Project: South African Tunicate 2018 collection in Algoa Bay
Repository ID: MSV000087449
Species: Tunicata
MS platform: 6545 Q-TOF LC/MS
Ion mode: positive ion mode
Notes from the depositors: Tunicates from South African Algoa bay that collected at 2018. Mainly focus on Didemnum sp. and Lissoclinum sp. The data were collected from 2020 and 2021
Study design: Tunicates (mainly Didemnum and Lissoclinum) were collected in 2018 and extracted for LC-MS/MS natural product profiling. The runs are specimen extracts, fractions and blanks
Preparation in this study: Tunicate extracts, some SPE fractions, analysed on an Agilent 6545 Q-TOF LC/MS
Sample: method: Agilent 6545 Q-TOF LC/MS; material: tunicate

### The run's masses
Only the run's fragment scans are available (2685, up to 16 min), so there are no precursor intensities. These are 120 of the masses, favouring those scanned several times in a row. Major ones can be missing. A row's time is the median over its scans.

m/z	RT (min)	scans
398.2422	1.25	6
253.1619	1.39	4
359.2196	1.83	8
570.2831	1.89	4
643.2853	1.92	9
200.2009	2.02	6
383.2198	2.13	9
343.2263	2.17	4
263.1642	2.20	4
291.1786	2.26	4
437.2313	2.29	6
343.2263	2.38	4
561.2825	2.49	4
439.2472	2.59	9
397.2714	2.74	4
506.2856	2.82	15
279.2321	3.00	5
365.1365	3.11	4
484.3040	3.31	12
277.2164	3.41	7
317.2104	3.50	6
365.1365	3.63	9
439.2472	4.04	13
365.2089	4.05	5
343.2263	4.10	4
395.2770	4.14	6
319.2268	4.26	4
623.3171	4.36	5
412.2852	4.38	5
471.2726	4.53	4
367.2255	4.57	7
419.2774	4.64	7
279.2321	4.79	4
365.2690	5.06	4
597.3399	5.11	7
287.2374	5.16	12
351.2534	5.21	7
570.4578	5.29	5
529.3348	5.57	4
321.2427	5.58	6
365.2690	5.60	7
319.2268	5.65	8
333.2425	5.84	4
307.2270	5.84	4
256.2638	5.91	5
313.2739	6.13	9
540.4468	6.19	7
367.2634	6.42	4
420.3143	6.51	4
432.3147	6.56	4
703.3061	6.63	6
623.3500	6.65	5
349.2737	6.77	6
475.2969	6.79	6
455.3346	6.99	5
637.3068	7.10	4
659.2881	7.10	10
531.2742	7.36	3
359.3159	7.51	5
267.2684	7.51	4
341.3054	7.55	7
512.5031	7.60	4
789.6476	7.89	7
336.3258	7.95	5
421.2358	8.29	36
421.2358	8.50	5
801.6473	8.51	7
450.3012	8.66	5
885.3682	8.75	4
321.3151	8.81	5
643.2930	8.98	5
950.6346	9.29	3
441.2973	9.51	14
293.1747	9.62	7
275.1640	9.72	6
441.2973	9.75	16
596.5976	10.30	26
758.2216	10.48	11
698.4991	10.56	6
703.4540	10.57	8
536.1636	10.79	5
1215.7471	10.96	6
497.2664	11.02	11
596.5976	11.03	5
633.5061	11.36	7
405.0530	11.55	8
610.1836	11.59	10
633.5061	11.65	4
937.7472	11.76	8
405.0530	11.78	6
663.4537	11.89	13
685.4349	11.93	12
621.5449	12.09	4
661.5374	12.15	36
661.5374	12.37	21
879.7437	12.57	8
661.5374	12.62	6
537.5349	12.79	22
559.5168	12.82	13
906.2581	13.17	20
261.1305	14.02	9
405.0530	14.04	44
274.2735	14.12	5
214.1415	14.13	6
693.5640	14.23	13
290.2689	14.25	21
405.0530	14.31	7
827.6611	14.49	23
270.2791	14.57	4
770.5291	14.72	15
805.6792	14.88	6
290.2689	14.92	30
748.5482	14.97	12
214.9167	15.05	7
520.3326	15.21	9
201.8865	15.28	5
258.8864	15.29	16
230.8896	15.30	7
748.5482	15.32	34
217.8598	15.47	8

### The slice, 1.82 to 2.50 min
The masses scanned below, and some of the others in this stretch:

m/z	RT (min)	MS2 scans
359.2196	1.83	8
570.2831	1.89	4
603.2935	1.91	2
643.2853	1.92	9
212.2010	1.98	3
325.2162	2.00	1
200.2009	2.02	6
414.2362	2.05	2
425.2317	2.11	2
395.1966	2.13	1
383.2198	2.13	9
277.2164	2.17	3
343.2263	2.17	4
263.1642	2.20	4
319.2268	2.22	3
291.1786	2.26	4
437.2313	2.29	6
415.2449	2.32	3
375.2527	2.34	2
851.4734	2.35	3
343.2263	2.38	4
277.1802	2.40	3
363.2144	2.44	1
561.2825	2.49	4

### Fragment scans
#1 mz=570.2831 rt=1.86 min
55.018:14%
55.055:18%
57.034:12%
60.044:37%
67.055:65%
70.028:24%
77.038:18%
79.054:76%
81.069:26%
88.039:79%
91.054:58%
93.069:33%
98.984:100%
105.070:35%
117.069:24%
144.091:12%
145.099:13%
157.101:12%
Composition C28H45NO9P+; not identified further. Estimated probability 0.96.
Peak formulas, by exact mass: 157.101 C12H13+ | 105.070 C8H9+ | 98.984 H4O4P+ | 93.069 C7H9+ | 91.054 C7H7+ | 88.039 C3H6NO2+ | 79.054 C6H7+ | 77.038 C6H5+ | 70.028 C3H4NO+ | 67.055 C5H7+ | 60.044 C2H6NO+ | 57.034 C3H5O+ | 55.055 C4H7+ | 55.018 C3H3O+

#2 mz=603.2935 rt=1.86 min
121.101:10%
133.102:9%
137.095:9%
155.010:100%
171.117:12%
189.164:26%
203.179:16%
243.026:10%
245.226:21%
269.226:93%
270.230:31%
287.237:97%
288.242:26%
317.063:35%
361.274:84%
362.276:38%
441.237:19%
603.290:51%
Best ion formula, uncertain: C29H48O11P+. Estimated probability 0.73.
Peak formulas, by exact mass: 603.290 precursor | 361.274 C23H37O3+ | 317.063 C9H18O10P+ | 287.237 C20H31O+ | 269.226 C20H29+ | 245.226 C18H29+ | 243.026 C6H12O8P+ | 203.179 C15H23+ | 189.164 C14H21+ | 171.117 C13H15+ | 155.010 C3H8O5P+ | 137.095 C9H13O+ | 121.101 C9H13+

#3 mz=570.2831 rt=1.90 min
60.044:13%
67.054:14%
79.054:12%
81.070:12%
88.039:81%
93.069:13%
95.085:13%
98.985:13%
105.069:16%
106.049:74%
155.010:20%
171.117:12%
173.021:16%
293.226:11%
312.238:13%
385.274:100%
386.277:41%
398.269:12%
Probably LPS 22:6, C28H44NO9P, as [M+H]+. Estimated probability 0.77.
Peak formulas, by exact mass: 398.269 C25H36NO3+ | 385.274 C25H37O3+ | 293.226 C22H29+ | 173.021 C3H10O6P+ | 171.117 C13H15+ | 155.010 C3H8O5P+ | 106.049 C3H8NO3+ | 105.069 C8H9+ | 98.985 H4O4P+ | 95.085 C7H11+ | 93.069 C7H9+ | 88.039 C3H6NO2+ | 81.070 C6H9+ | 79.054 C6H7+ | 67.054 C5H7+ | 60.044 C2H6NO+

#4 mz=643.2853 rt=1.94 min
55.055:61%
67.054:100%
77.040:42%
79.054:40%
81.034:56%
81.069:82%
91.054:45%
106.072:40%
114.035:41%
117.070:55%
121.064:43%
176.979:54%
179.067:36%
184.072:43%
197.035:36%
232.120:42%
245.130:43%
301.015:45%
Small ions: 117.070 C9H9+, 91.054 C7H7+, 81.034 C5H5O+, 79.054 C6H7+, 67.054 C5H7+, 55.055 C4H7+.

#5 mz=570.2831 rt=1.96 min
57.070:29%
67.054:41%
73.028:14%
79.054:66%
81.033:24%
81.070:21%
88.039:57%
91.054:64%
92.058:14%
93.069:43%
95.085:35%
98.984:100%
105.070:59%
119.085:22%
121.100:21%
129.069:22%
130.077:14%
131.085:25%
Composition C28H45NO9P+; not identified further. Estimated probability 0.96.
Peak formulas, by exact mass: 131.085 C10H11+ | 129.069 C10H9+ | 119.085 C9H11+ | 105.070 C8H9+ | 98.984 H4O4P+ | 95.085 C7H11+ | 93.069 C7H9+ | 91.054 C7H7+ | 88.039 C3H6NO2+ | 81.070 C6H9+ | 81.033 C5H5O+ | 79.054 C6H7+ | 73.028 C3H5O2+ | 67.054 C5H7+ | 57.070 C4H9+

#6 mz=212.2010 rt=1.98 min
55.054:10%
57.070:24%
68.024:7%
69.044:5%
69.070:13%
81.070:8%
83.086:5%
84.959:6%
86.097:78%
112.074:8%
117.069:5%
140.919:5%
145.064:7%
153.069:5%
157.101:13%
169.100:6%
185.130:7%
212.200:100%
Ion C13H26NO+, likely [M+H]+ of C13H25NO; structure open. Estimated probability 0.72.
Peak formulas, by exact mass: 212.200 precursor | 86.097 C5H12N+ | 83.086 C6H11+ | 81.070 C6H9+ | 69.070 C5H9+ | 57.070 C4H9+ | 55.054 C4H7+

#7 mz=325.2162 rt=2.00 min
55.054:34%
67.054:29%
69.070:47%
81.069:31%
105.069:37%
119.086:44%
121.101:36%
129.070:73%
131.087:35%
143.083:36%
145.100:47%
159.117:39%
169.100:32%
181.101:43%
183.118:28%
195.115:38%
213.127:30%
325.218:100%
Small ions: 159.117 C12H15+, 145.100 C11H13+, 129.070 C10H9+, 121.101 C9H13+, 119.086 C9H11+, 105.069 C8H9+, 81.069 C6H9+, 69.070 C5H9+, 67.054 C5H7+, 55.054 C4H7+.

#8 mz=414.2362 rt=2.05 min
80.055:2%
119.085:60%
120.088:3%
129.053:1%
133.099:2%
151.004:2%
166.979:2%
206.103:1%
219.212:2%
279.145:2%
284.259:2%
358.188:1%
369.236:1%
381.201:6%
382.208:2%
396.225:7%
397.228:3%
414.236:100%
Best ion formula, uncertain: C21H33N3NaO4+. This ion alone may not settle the call. Estimated probability 0.68.
Peak formulas, by exact mass: 414.236 precursor | 396.225 C21H31N3NaO3+ (H2O lost) | 119.085 C9H11+

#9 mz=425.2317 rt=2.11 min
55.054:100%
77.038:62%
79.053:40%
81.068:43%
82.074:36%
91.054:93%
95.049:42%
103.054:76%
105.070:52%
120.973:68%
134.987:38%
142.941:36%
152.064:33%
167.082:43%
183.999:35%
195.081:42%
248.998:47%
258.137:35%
Small ions: 105.070 C8H9+, 103.054 C8H7+, 91.054 C7H7+, 77.038 C6H5+, 55.054 C4H7+.

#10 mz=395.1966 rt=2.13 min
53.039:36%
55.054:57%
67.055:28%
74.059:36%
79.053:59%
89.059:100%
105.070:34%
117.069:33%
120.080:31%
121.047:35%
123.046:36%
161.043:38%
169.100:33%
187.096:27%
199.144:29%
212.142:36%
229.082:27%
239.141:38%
Small ions: 120.080 C8H10N+, 117.069 C9H9+, 105.070 C8H9+, 89.059 C4H9O2+, 79.053 C6H7+, 55.054 C4H7+, 53.039 C4H5+.

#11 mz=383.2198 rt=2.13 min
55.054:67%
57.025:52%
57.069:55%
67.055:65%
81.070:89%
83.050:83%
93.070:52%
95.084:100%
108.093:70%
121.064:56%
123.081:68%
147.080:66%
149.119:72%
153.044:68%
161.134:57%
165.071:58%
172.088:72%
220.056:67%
Ion C22H32NaO4+, likely [M+Na]+ of C22H32O4; structure open. Estimated probability 0.70.
Peak formulas, by exact mass: 172.088 C12H12O+• | 147.080 C10H11O+ | 123.081 C8H11O+ | 121.064 C8H9O+ | 93.070 C7H9+ | 83.050 C5H7O+ | 81.070 C6H9+ | 67.055 C5H7+ | 55.054 C4H7+

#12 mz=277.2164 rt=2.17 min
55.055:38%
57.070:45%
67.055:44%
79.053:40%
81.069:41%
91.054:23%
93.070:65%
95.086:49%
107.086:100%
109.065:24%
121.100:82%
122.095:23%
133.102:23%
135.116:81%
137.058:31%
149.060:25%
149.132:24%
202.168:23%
Composition C18H29O2+; not identified further. Estimated probability 1.00.
Peak formulas, by exact mass: 149.132 C11H17+ | 149.060 C9H9O2+ | 135.116 C10H15+ | 133.102 C10H13+ | 121.100 C9H13+ | 109.065 C7H9O+ | 107.086 C8H11+ | 95.086 C7H11+ | 93.070 C7H9+ | 91.054 C7H7+ | 81.069 C6H9+ | 79.053 C6H7+ | 67.055 C5H7+ | 57.070 C4H9+ | 55.055 C4H7+

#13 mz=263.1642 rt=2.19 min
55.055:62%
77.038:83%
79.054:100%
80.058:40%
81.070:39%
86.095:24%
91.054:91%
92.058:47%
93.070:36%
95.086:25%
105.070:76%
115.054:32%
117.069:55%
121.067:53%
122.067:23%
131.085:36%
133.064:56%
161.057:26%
Small ions: 131.085 C10H11+, 117.069 C9H9+, 115.054 C9H7+, 105.070 C8H9+, 95.086 C7H11+, 93.070 C7H9+, 91.054 C7H7+, 81.070 C6H9+, 79.054 C6H7+, 77.038 C6H5+, 55.055 C4H7+.

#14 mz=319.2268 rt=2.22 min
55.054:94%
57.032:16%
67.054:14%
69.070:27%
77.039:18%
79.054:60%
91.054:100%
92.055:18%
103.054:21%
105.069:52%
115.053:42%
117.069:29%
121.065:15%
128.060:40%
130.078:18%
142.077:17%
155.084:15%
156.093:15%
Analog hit: Dihydrotestosterone | CC12CCC3C(CCC4CC(=O)CCC43C)C1CCC2O | [M+H]+ | delta +27.9949 | +CO. So [M+H]+ of C20H30O3. Treat the relationship as a lead only.
Peak formulas, by exact mass: 156.093 C12H12+• | 142.077 C11H10+• | 130.078 C10H10+• | 121.065 C8H9O+ | 105.069 C8H9+ | 103.054 C8H7+ | 91.054 C7H7+ | 79.054 C6H7+ | 77.039 C6H5+ | 69.070 C5H9+ | 67.054 C5H7+ | 55.054 C4H7+

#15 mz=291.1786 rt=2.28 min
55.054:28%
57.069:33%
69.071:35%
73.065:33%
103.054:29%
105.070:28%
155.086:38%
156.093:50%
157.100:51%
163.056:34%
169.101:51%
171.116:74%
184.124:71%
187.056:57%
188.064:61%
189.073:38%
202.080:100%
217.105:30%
Formula candidates: C18H27OS+, score 0.13. Small ions: 171.116 C13H15+, 105.070 C8H9+, 103.054 C8H7+, 57.069 C4H9+, 55.054 C4H7+.

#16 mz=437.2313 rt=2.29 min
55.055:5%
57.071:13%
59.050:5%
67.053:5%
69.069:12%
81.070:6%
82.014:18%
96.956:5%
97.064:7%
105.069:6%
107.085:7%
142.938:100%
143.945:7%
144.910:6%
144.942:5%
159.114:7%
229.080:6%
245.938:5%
Small ions: 81.070 C6H9+, 69.069 C5H9+, 57.071 C4H9+.

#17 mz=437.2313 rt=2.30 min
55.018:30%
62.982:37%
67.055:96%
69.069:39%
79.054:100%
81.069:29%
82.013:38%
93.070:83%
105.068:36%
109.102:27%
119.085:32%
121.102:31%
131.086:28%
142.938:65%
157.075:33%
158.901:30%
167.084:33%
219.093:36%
Small ions: 157.075 C10H9N2+, 131.086 C10H11+, 119.085 C9H11+, 109.102 C8H13+, 93.070 C7H9+, 81.069 C6H9+, 79.054 C6H7+, 69.069 C5H9+, 67.055 C5H7+, 55.018 C3H3O+.

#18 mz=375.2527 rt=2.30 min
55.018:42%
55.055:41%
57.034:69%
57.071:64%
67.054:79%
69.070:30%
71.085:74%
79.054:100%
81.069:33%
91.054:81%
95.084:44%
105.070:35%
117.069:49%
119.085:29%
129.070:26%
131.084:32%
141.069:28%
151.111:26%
Small ions: 141.069 C11H9+, 129.070 C10H9+, 119.085 C9H11+, 105.070 C8H9+, 91.054 C7H7+, 81.069 C6H9+, 79.054 C6H7+, 71.085 C5H11+, 69.070 C5H9+, 67.054 C5H7+, 57.071 C4H9+, 57.034 C3H5O+, 55.055 C4H7+, 55.018 C3H3O+.

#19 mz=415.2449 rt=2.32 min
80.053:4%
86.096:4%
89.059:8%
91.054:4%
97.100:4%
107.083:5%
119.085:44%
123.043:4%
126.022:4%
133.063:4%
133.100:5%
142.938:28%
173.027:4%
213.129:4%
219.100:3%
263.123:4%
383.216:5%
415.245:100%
Small ions: 133.100 C10H13+, 119.085 C9H11+, 91.054 C7H7+, 89.059 C4H9O2+, 86.096 C5H12N+.

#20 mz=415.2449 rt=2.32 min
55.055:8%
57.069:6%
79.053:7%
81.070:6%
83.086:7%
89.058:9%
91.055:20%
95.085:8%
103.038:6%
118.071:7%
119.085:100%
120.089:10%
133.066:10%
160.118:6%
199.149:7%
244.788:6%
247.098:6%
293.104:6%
Small ions: 119.085 C9H11+, 103.038 C4H7O3+, 95.085 C7H11+, 91.055 C7H7+, 83.086 C6H11+, 81.070 C6H9+, 57.069 C4H9+, 55.055 C4H7+.

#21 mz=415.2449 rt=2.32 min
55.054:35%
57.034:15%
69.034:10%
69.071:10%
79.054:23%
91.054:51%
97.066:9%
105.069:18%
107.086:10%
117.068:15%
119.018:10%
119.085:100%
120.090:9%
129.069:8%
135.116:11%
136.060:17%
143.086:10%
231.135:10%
Best ion formula, uncertain: C23H36NaO5+. Estimated probability 0.57.
Peak formulas, by exact mass: 231.135 C13H20NaO2+ | 143.086 C11H11+ | 135.116 C10H15+ | 129.069 C10H9+ | 119.085 C9H11+ | 107.086 C8H11+ | 97.066 C6H9O+ | 91.054 C7H7+ | 79.054 C6H7+ | 69.071 C5H9+ | 69.034 C4H5O+ | 57.034 C3H5O+ | 55.054 C4H7+

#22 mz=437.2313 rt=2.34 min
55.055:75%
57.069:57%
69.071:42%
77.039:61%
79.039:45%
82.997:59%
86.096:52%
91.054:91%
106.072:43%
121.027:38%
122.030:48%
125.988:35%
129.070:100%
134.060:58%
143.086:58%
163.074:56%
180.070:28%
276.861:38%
Small ions: 143.086 C11H11+, 129.070 C10H9+, 91.054 C7H7+, 86.096 C5H12N+, 79.039 C2H7O3+, 77.039 C6H5+, 57.069 C4H9+, 55.055 C4H7+.

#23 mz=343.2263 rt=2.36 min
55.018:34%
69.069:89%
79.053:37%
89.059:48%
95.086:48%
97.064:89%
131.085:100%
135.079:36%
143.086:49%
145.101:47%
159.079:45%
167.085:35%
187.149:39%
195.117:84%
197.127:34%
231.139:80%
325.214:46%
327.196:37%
Composition C22H31O3+; not identified further. Estimated probability 0.98.
Peak formulas, by exact mass: 327.196 C21H27O3+ (CH4 lost) | 325.214 C22H29O2+ (H2O lost) | 231.139 C15H19O2+ | 195.117 C15H15+ | 187.149 C14H19+ | 167.085 C13H11+ | 145.101 C11H13+ | 143.086 C11H11+ | 131.085 C10H11+ | 97.064 C6H9O+ | 95.086 C7H11+ | 79.053 C6H7+ | 69.069 C5H9+ | 55.018 C3H3O+

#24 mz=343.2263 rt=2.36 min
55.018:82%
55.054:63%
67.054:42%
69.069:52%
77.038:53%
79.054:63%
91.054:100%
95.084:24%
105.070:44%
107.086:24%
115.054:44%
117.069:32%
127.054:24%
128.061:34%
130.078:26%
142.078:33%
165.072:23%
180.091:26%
Ion C22H31O3+, likely [M+H]+ of C22H30O3; structure open. Estimated probability 0.79.
Peak formulas, by exact mass: 142.078 C11H10+• | 130.078 C10H10+• | 128.061 C10H8+• | 127.054 C10H7+ | 117.069 C9H9+ | 115.054 C9H7+ | 107.086 C8H11+ | 105.070 C8H9+ | 91.054 C7H7+ | 79.054 C6H7+ | 77.038 C6H5+ | 69.069 C5H9+ | 67.054 C5H7+ | 55.054 C4H7+ | 55.018 C3H3O+

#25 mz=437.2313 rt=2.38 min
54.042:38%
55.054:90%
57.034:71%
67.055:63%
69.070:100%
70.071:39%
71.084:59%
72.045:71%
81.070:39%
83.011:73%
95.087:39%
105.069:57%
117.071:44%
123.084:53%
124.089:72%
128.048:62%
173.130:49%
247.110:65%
Small ions: 105.069 C8H9+, 81.070 C6H9+, 72.045 C3H6NO+, 69.070 C5H9+, 55.054 C4H7+.

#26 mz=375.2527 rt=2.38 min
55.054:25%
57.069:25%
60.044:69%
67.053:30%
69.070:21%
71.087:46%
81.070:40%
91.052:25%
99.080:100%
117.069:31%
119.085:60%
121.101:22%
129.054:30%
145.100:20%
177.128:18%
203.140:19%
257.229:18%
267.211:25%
Composition C23H35O4+; not identified further. Estimated probability 0.92.
Peak formulas, by exact mass: 267.211 C20H27+ | 129.054 C6H9O3+ | 121.101 C9H13+ | 119.085 C9H11+ | 117.069 C9H9+ | 99.080 C6H11O+ | 81.070 C6H9+ | 69.070 C5H9+ | 67.053 C5H7+ | 57.069 C4H9+ | 55.054 C4H7+

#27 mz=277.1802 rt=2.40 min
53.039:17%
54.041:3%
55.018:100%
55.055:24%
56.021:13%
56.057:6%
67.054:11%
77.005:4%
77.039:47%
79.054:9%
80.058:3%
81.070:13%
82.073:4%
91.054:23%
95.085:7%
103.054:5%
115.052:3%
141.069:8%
Ion C17H25O3+, likely [M+H]+ of C17H24O3; structure open. Estimated probability 0.76.
Peak formulas, by exact mass: 141.069 C11H9+ | 103.054 C8H7+ | 95.085 C7H11+ | 91.054 C7H7+ | 81.070 C6H9+ | 79.054 C6H7+ | 77.039 C6H5+ | 67.054 C5H7+ | 55.055 C4H7+ | 55.018 C3H3O+ | 53.039 C4H5+

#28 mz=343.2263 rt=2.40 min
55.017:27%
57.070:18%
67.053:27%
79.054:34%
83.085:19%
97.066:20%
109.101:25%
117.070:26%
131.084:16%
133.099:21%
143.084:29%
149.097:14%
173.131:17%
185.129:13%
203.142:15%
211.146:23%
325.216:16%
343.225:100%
Neutral losses: H2O to 325.216. Small ions: 149.097 C10H13O+, 117.070 C9H9+, 109.101 C8H13+, 83.085 C6H11+, 79.054 C6H7+, 67.053 C5H7+, 57.070 C4H9+.

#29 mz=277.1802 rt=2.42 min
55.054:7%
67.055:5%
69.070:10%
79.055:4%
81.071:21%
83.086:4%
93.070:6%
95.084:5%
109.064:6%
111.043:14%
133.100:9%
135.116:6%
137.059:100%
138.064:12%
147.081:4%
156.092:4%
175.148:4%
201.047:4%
Composition C17H25O3+; not identified further. Estimated probability 1.00.
Peak formulas, by exact mass: 175.148 C13H19+ | 147.081 C10H11O+ | 137.059 C8H9O2+ | 111.043 C6H7O2+ | 109.064 C7H9O+ | 95.084 C7H11+ | 93.070 C7H9+ | 83.086 C6H11+ | 81.071 C6H9+ | 69.070 C5H9+ | 67.055 C5H7+ | 55.054 C4H7+

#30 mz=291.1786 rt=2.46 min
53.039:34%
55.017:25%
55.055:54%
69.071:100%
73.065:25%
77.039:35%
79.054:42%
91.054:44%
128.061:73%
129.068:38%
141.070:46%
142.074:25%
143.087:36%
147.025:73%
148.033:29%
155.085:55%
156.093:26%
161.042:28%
Small ions: 91.054 C7H7+, 79.054 C6H7+, 77.039 C6H5+, 69.071 C5H9+, 55.055 C4H7+, 53.039 C4H5+.

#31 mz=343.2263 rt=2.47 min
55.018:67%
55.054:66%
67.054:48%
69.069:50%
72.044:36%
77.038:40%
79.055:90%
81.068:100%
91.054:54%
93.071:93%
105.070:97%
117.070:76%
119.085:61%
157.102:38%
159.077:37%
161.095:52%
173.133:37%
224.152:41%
Composition C22H31O3+; not identified further. Estimated probability 1.00.
Chance of each structure for C22H32O4 [M+H-H2O]+: Iloprost, CC#CCC(C)C(O)C=CC1C(O)CC2CC(=CCCCC(=O)O)CC21 0.16 | something else 0.84
Peak formulas, by exact mass: 173.133 C13H17+ | 157.102 C12H13+ | 119.085 C9H11+ | 117.070 C9H9+ | 105.070 C8H9+ | 93.071 C7H9+ | 91.054 C7H7+ | 79.055 C6H7+ | 77.038 C6H5+ | 69.069 C5H9+ | 67.054 C5H7+ | 55.054 C4H7+ | 55.018 C3H3O+

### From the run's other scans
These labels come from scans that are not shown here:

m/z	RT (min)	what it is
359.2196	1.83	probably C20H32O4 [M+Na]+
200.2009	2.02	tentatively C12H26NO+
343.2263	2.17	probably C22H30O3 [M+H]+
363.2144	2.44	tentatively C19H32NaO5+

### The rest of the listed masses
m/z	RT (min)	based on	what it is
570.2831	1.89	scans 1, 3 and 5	likely LPS 22:6, C28H44NO9P [M+H]+
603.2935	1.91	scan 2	tentatively C29H48O11P+
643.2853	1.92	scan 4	unknown
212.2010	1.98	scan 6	probably C13H25NO [M+H]+
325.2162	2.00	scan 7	unknown
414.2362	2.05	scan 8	tentatively C21H33N3NaO4+
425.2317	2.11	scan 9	unknown
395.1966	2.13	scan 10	unknown
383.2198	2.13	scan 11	probably C22H32O4 [M+Na]+
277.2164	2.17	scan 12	C18H29O2+
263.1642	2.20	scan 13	unknown
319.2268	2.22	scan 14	probably C20H30O3 [M+H]+
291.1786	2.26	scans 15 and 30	unknown
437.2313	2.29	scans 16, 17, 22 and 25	unknown
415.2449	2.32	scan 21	tentatively C23H36NaO5+
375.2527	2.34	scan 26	C23H35O4+
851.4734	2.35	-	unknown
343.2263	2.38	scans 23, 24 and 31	probably C22H30O3 [M+H]+
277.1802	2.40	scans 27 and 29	probably C17H24O3 [M+H]+
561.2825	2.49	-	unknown